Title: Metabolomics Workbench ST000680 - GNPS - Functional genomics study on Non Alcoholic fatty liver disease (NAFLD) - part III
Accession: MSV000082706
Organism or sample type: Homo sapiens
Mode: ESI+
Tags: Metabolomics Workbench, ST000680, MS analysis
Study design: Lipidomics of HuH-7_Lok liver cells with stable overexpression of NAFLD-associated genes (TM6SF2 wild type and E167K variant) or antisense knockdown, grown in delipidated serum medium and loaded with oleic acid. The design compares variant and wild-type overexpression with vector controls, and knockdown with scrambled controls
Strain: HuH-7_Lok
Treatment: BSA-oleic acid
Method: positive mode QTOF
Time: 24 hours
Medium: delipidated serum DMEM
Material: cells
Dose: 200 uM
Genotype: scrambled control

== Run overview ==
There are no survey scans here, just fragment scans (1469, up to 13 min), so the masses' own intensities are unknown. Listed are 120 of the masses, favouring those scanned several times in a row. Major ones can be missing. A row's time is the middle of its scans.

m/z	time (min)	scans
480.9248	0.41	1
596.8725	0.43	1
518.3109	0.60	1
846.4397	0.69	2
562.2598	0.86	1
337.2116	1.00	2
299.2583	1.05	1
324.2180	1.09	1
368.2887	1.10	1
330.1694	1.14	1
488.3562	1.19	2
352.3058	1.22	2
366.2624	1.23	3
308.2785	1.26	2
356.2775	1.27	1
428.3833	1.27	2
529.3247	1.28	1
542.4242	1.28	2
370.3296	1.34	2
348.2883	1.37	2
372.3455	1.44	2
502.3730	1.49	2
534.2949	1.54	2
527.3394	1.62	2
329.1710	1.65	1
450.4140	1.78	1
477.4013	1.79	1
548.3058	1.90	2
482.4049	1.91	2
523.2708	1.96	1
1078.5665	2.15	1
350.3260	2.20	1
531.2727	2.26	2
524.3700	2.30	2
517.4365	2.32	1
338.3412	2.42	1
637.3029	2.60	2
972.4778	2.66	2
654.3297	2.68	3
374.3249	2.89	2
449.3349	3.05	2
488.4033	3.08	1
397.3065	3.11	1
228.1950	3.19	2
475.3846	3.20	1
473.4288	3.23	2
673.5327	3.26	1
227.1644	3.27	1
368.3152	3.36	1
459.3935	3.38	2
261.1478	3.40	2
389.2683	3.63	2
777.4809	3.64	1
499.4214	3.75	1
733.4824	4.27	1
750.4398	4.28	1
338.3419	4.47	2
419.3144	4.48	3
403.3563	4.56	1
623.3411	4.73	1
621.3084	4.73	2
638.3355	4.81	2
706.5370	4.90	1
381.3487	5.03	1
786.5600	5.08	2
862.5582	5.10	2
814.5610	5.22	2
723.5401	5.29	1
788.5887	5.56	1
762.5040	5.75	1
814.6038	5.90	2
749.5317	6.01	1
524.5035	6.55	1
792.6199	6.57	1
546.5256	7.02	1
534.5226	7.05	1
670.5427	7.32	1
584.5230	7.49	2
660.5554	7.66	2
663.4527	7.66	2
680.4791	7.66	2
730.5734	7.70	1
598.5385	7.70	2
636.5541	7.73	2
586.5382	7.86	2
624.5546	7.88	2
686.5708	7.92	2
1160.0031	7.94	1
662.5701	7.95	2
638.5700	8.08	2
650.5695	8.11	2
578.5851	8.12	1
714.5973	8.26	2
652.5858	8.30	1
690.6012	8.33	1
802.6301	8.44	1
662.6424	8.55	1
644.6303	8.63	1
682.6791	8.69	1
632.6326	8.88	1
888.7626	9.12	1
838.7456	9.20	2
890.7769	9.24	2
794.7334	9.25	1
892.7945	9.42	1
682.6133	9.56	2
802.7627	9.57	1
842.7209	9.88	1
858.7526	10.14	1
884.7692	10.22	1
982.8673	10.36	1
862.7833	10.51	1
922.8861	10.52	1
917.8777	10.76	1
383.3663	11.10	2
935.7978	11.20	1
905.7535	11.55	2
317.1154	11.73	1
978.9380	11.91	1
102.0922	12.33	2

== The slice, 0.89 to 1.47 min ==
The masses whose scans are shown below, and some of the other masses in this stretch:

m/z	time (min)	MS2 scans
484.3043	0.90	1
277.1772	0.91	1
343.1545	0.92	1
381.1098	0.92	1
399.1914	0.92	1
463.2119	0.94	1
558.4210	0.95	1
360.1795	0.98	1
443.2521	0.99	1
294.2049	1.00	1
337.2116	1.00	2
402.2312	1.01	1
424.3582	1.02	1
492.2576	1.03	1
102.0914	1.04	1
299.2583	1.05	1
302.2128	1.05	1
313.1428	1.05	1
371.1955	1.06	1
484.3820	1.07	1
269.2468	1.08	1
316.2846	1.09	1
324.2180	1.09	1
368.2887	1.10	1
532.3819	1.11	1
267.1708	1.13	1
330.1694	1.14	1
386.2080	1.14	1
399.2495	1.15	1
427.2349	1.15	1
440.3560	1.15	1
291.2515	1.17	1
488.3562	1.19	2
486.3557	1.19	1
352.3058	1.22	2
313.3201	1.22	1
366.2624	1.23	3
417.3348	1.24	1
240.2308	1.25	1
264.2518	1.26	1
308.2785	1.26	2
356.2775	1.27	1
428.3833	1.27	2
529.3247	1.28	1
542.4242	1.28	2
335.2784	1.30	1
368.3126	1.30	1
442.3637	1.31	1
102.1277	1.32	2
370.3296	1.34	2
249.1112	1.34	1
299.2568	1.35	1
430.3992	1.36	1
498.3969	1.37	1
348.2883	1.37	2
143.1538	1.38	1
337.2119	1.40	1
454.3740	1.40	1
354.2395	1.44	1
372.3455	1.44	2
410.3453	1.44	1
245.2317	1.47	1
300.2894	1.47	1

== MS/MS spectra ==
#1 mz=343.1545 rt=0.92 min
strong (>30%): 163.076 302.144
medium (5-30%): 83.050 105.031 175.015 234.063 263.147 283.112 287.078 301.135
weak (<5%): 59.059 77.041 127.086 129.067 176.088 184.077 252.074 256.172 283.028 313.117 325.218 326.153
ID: Tentatively Di(propylene glycol) dibenzoate, CC(COCC(C)OC(=O)c1ccccc1)OC(=O)c1ccccc1 or a related isomer (C20H22O5, [M+H]+).
Possible structures for C20H22O5 [M+H]+ (probability): Di(propylene glycol) dibenzoate, CC(COCC(C)OC(=O)c1ccccc1)OC(=O)c1ccccc1, p=47% | not listed, p=53%
Peaks: 83.050: C5H7O+ | 163.076: C10H11O2+

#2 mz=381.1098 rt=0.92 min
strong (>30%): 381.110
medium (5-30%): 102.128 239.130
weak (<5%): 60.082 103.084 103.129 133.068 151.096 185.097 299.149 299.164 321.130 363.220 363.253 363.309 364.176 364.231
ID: Appears at about the same time as scan 1, and the two masses fit one molecule, C20H22O5, as [M+H]+ there and [M+K]+ here. Without that clue: Small ions: 102.128 C6H16N+, 60.082 C3H10N+. Formula: undetermined. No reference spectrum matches.

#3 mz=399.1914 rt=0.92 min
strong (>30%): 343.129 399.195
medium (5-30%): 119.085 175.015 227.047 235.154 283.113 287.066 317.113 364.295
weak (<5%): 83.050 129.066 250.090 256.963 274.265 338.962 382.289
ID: Neutral losses: C4H8 to 343.129. Small ions: 119.085 C9H11+. Formula: undetermined. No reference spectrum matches.

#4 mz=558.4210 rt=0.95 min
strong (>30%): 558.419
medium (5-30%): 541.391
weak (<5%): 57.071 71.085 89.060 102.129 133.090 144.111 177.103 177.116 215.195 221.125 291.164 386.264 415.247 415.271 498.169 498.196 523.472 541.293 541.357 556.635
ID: Small ions: 89.060 C4H9O2+, 71.085 C5H11+. Formula: undetermined. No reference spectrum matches.

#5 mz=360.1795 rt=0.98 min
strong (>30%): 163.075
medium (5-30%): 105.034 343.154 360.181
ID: Comes out with scan 1, and the two masses fit one molecule, C20H22O5, as [M+H]+ there and [M+NH4]+ here. Tentatively Di(propylene glycol) dibenzoate, CC(COCC(C)OC(=O)c1ccccc1)OC(=O)c1ccccc1 or a related isomer (C20H22O5, [M+NH4]+).
Possible structures for C20H22O5 [M+NH4]+ (probability): Di(propylene glycol) dibenzoate, CC(COCC(C)OC(=O)c1ccccc1)OC(=O)c1ccccc1, p=40% | 3-(3-benzoyloxypropoxy)propyl benzoate, O=C(OCCCOCCCOC(=O)c1ccccc1)c1ccccc1, p=8% | 2-(2-benzoyloxypropoxy)propyl benzoate, CC(COC(=O)c1ccccc1)OCC(C)OC(=O)c1ccccc1, p=4% | 2-(1-benzoyloxypropan-2-yloxy)propyl benzoate, CC(COC(=O)c1ccccc1)OC(C)COC(=O)c1ccccc1, p=3% | not listed, p=45%
Peaks: 105.034: C7H5O+ | 163.075: C10H11O2+ | 343.154: C20H23O5+ loss of NH3 | 360.181: precursor

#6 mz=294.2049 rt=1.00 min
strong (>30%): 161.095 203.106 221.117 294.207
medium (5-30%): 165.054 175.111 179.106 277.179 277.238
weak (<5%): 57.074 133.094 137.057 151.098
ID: The ion is C17H28NO3+.
Peaks: 165.054: C9H9O3+ | 175.111: C12H15O+ | 179.106: C11H15O2+ | 221.117: C13H17O3+ loss of C4H11N | 277.179: C17H25O3+ loss of NH3 | 294.207: precursor

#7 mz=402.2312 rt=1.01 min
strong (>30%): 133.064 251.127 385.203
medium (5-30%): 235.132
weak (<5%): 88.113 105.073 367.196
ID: Tentative formulas, best first: C20H36NO5S+ 0.55. If C20H36NO5S+: peaks explained: 385.203 C20H33O5S+, 251.127 C14H19O4+, 235.132 C14H19O3+, 133.064 C9H9O+. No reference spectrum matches.

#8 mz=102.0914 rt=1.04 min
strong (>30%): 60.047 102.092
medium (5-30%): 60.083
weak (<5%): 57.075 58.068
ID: Tentative composition C5H12NO+.

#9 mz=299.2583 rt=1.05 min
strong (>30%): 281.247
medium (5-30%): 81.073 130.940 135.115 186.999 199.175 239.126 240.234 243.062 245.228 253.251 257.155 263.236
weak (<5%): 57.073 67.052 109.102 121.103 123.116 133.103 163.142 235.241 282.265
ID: The ion is C18H35O3+. This scan alone may not settle the call.
Possible structures for C18H34O3 [M+H]+ (probability): 10-Oxooctadecanoic acid, CCCCCCCCC(=O)CCCCCCCCC(=O)O, p=10% | 9-Oxooctadecanoic acid, CCCCCCCCCC(=O)CCCCCCCC(=O)O, p=5% | FA 18:1+1O, CCCCCCCCC1OC1CCCCCCCC(=O)O, p=5% | 11-Oxooctadecanoic acid, CCCCCCCC(=O)CCCCCCCCCC(=O)O, p=5% | 8-oxo-octadecanoic acid, CCCCCCCCCCC(=O)CCCCCCC(=O)O, p=3% | not listed, p=72%
Peaks: 123.116: C9H15+ | 235.241: C17H31+ loss of CH2O2 + H2O | 253.251: C17H33O+ loss of CH2O2 | 263.236: C18H31O+ loss of 2 H2O | 281.247: C18H33O2+ loss of H2O

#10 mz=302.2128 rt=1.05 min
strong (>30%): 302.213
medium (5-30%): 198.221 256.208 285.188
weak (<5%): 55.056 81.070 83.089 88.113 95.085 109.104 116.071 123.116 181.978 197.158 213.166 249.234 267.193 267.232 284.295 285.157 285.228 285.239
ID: Neutral losses: NH3 to 285.188, CH2O2 to 256.208. Small ions: 116.071 C5H10NO2+, 95.085 C7H11+, 81.070 C6H9+. Tentative formulas, best first: C16H32NO2S+ 0.15. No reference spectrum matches.

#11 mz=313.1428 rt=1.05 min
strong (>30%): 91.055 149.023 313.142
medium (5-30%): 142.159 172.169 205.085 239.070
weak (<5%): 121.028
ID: Likely Benzyl butyl phthalate, CCCCOC(=O)c1ccccc1C(=O)OCc1ccccc1 or a close isomer (C19H20O4, [M+H]+). Class: Benzene and substituted derivatives.
Possible structures for C19H20O4 [M+H]+ (probability): Benzyl butyl phthalate, CCCCOC(=O)c1ccccc1C(=O)OCc1ccccc1, p=48% | not listed, p=52%
Peaks: 149.023: C8H5O3+ | 205.085: C12H13O3+ | 239.070: C15H11O3+ loss of C4H10O | 313.142: precursor

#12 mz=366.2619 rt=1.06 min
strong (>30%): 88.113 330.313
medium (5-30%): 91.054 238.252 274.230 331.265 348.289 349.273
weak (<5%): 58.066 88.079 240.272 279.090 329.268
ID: Tentative composition C21H36NO4+.
Peaks: 88.113: C5H14N+ | 91.054: C7H7+ | 238.252: C16H32N+

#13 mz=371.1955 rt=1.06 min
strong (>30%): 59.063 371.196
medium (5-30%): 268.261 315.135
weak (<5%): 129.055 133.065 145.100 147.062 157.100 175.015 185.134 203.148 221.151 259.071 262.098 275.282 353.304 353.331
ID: Tentative composition C21H27N2O4+. Another ion of the same compound would help confirm this.

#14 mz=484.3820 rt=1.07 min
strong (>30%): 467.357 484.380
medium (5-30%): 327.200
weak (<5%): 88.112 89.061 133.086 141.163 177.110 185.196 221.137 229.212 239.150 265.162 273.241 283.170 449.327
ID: Neutral losses: NH3 to 467.357. Small ions: 89.061 C4H9O2+, 88.112 C5H14N+. Tentative formulas, best first: C28H54NO3S+ 0.12. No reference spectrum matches.

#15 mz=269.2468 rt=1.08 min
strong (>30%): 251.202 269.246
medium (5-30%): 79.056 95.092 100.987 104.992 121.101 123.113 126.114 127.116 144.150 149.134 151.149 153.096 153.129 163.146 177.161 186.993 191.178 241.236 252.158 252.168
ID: Tentative composition C17H33O2+.

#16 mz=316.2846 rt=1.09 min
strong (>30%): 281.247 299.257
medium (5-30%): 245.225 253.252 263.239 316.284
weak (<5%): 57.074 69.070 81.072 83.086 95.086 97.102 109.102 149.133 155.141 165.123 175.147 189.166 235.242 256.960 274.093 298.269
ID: Likely formula C18H34O3 ([M+NH4]+, ion C18H38NO3+). Class: Fatty Acyls.
Possible structures for C18H34O3 [M+NH4]+ (probability): 10-Oxooctadecanoic acid, CCCCCCCCC(=O)CCCCCCCCC(=O)O, p=19% | FA 18:1+1O, CCCCCCCCC1OC1CCCCCCCC(=O)O, p=13% | 9-Oxooctadecanoic acid, CCCCCCCCCC(=O)CCCCCCCC(=O)O, p=10% | 8-oxo-octadecanoic acid, CCCCCCCCCCC(=O)CCCCCCC(=O)O, p=3% | 12-Oxooctadecanoic acid, CCCCCCC(=O)CCCCCCCCCCC(=O)O, p=3% | not listed, p=52%
Peaks: 245.225: C18H29+ | 253.252: C17H33O+ loss of CH5NO2 | 281.247: C18H33O2+ loss of H2O + NH3 | 299.257: C18H35O3+ loss of NH3 | 316.284: precursor

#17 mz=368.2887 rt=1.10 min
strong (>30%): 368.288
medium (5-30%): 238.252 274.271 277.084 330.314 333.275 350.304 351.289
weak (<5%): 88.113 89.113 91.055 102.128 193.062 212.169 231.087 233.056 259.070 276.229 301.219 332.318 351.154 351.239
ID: Small ions: 102.128 C6H16N+, 91.055 C7H7+, 88.113 C5H14N+. Possible markers: 91.055 (benzyl or tropylium). Formula: undetermined. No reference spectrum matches.

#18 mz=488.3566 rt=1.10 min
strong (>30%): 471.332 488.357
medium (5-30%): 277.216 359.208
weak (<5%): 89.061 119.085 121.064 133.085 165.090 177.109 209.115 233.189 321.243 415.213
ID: Likely CC(C)(C)CC(C)(C)c1ccc(OCCOCCOCCOCCOCCOCCO)cc1 (C26H46O7, [M+NH4]+). Class: Benzene and substituted derivatives.
Possible structures for C26H46O7 [M+NH4]+ (probability): CC(C)(C)CC(C)(C)c1ccc(OCCOCCOCCOCCOCCOCCO)cc1, p=78% | not listed, p=22%
Peaks: 121.064: C8H9O+ | 165.090: C10H13O2+ | 233.189: C16H25O+ from *CCOc1ccc(C(C)(C)CC(C)(C)C)cc1 | 359.208: C18H31O7+ from *c1ccc(OCCOCCOCCOCCOCCOCCO)cc1 | 471.332: C26H47O7+ loss of NH3 | 488.357: precursor

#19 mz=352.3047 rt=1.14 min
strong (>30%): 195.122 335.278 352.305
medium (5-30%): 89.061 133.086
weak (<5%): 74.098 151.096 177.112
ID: Likely formula C18H38O5 ([M+NH4]+, ion C18H42NO5+). Class: Organooxygen compounds.
Possible structures for C18H38O5 [M+NH4]+ (probability): 2-[2-[2-(2-decoxyethoxy)ethoxy]ethoxy]ethanol, CCCCCCCCCCOCCOCCOCCOCCO, p=49% | 2-[2-[2-[2-(8-methylnonoxy)ethoxy]ethoxy]ethoxy]ethanol, CC(C)CCCCCCCOCCOCCOCCOCCO, p=4% | not listed, p=47%
Peaks: 195.122: C8H19O5+ | 335.278: C18H39O5+ loss of NH3 | 352.305: precursor

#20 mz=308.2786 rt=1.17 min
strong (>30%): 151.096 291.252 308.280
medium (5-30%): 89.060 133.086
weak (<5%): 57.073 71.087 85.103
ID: Tentative composition C16H38NO4+.
Possible structures for C16H34O4 [M+NH4]+ (probability): 2-[2-(2-decoxyethoxy)ethoxy]ethanol, CCCCCCCCCCOCCOCCOCCO, p=20% | 2-[2-[2-(3-methylnonoxy)ethoxy]ethoxy]ethanol, CCCCCCC(C)CCOCCOCCOCCO, p=4% | 2-[2-[2-(8-methylnonoxy)ethoxy]ethoxy]ethanol, CC(C)CCCCCCCOCCOCCOCCO, p=4% | 2-[2-[2-(2-methylnonoxy)ethoxy]ethoxy]ethanol, CCCCCCCC(C)COCCOCCOCCO, p=3% | not listed, p=69%
Peaks: 151.096: C6H15O4+ | 291.252: C16H35O4+ loss of NH3 | 308.280: precursor

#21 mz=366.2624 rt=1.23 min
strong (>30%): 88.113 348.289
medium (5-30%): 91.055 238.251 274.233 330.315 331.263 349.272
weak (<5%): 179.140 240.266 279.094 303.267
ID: Tentative composition C21H36NO4+. This scan alone may not settle the call.
Peaks: 88.113: C5H14N+

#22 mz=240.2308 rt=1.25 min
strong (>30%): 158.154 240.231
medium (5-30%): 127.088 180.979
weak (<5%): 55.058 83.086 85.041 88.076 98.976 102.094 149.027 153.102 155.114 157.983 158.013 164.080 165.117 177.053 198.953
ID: Likely formula C15H29NO ([M+H]+, ion C15H30NO+).
Possible structures for C15H29NO [M+H]+ (probability): N-cyclohexylnonanamide, CCCCCCCCC(=O)NC1CCCCC1 (in silico), p=20% | not listed, p=80%
Peaks: 83.086: C6H11+ | 88.076: C4H10NO+ | 158.154: C9H20NO+ loss of C6H10 | 240.231: precursor

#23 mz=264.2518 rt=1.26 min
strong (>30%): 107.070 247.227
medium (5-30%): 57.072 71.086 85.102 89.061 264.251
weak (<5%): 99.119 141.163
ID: Likely formula C14H30O3 ([M+NH4]+, ion C14H34NO3+).
Possible structures for C14H30O3 [M+NH4]+ (probability): 2-(2-decoxyethoxy)ethanol, CCCCCCCCCCOCCOCCO, p=42% | 2-[2-(8-methylnonoxy)ethoxy]ethanol, CC(C)CCCCCCCOCCOCCO, p=5% | 2-[2-(3-methylnonoxy)ethoxy]ethanol, CCCCCCC(C)CCOCCOCCO, p=4% | 2-[2-(7-methylnonoxy)ethoxy]ethanol, CCC(C)CCCCCCOCCOCCO, p=3% | not listed, p=46%
Peaks: 71.086: C5H11+ | 107.070: C4H11O3+ | 247.227: C14H31O3+ loss of NH3 | 264.251: precursor

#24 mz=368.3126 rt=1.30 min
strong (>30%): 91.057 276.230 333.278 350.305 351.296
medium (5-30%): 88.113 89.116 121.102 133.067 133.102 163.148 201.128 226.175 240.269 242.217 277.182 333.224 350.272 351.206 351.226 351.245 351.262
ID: Tentative composition C22H42NO3+. This scan alone may not settle the call.

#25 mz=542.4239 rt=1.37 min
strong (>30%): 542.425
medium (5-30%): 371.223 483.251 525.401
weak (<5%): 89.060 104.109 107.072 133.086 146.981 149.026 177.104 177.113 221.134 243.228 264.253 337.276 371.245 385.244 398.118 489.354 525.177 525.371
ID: The ion is C27H60NO9+. This scan alone may not settle the call.

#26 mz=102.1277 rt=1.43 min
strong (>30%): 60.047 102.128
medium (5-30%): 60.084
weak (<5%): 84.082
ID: Tentative composition C6H16N+.

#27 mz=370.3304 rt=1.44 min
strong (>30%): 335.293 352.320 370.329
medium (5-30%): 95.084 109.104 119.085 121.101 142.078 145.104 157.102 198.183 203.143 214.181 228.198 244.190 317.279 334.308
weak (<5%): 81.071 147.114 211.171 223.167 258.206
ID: Likely formula C22H43NO3 ([M+H]+, ion C22H44NO3+).
Peaks: 119.085: C9H11+ | 121.101: C9H13+ | 203.143: C14H19O+ | 214.181: C12H24NO2+ | 244.190: C13H26NO3+ | 258.206: C14H28NO3+ | 335.293: C22H39O2+ loss of H2O + NH3 | 352.320: C22H42NO2+ loss of H2O | 370.329: precursor

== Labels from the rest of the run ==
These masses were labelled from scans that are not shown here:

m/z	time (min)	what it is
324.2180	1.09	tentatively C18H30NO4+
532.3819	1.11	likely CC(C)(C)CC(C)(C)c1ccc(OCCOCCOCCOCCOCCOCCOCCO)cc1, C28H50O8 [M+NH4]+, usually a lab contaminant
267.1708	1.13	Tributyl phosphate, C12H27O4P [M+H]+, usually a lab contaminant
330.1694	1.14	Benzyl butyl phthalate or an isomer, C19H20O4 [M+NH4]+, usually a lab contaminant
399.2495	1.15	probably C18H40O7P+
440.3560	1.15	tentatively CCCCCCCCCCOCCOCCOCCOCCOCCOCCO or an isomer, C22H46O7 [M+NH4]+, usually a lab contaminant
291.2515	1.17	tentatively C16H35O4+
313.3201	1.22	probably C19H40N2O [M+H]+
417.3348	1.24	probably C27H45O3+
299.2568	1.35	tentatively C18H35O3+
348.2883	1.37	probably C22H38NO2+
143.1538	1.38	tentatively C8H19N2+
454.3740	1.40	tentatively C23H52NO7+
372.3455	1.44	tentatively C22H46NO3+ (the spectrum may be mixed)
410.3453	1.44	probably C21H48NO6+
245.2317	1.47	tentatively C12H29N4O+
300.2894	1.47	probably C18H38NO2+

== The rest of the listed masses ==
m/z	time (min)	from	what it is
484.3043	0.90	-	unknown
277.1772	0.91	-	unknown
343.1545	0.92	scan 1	tentatively Di(propylene glycol) dibenzoate or an isomer, C20H22O5 [M+H]+, usually a lab contaminant
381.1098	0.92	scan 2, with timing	probably [M+K]+ of the molecule that gives 343.1545 (tentatively Di(propylene glycol) dibenzoate or an isomer), usually a lab contaminant
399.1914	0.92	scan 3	unknown
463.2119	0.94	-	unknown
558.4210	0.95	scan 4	unknown
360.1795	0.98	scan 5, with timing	probably [M+NH4]+ of the molecule that gives 343.1545 (tentatively Di(propylene glycol) dibenzoate or an isomer), usually a lab contaminant
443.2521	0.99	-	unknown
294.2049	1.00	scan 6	C17H28NO3+
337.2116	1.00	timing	probably [M+K]+ of the molecule that gives 316.2846 (C18H34O3)
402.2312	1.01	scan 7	unknown
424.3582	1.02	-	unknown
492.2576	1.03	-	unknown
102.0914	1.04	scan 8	tentatively C5H12NO+
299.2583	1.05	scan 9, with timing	probably [M+H]+ of the molecule that gives 316.2846 (C18H34O3)
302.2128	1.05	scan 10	unknown
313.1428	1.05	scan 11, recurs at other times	likely Benzyl butyl phthalate or an isomer, C19H20O4 [M+H]+, usually a lab contaminant (perhaps background, or a peak's tail)
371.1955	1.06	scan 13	tentatively C21H27N2O4+
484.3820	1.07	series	probably a PEG-type polymer or detergent, in a series 44.026 Da apart in neutral mass
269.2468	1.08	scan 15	tentatively C17H33O2+
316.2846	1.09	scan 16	probably C18H34O3 [M+NH4]+
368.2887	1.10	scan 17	unknown
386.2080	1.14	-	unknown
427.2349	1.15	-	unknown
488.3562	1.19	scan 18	likely CC(C)(C)CC(C)(C)c1ccc(OCCOCCOCCOCCOCCOCCO)cc1, C26H46O7 [M+NH4]+, usually a lab contaminant
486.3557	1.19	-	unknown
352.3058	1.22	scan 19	probably C18H38O5 [M+NH4]+, in a PEG-type series, so probably a contaminant
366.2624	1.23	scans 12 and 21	tentatively C21H36NO4+
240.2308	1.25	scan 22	probably C15H29NO [M+H]+
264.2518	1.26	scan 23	probably C14H30O3 [M+NH4]+, in a PEG-type series, so probably a contaminant
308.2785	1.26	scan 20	tentatively C16H38NO4+, in a PEG-type series, so probably a contaminant
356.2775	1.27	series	probably a PEG-type polymer or detergent, in a series 44.026 Da apart in neutral mass
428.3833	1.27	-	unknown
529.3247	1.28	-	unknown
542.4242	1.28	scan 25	probably C27H60NO9+
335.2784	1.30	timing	probably [M+H]+ of the molecule that gives 352.3058 (C18H38O5), in a PEG-type series, so probably a contaminant
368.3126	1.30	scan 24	tentatively C22H42NO3+
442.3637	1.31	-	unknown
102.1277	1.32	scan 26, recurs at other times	tentatively C6H16N+ (perhaps background, or a peak's tail)
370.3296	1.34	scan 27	probably C22H43NO3 [M+H]+
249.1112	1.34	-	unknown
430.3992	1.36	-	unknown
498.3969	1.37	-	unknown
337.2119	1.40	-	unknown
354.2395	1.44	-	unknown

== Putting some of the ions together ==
- At 0.92 min, 3 masses probably come from one molecule, tentatively Di(propylene glycol) dibenzoate or an isomer (C20H22O5), usually a lab contaminant: 343.1545 [M+H]+, 360.1795 [M+NH4]+ and 381.1098 [M+K]+.
- At 1.09 min, 3 masses probably come from one molecule, C18H34O3: 316.2846 [M+NH4]+, 299.2583 [M+H]+ and 337.2116 [M+K]+.
- At 1.22 min, 2 masses probably come from one molecule, C18H38O5, in a PEG-type series, so probably a contaminant: 352.3058 [M+NH4]+ and 335.2784 [M+H]+.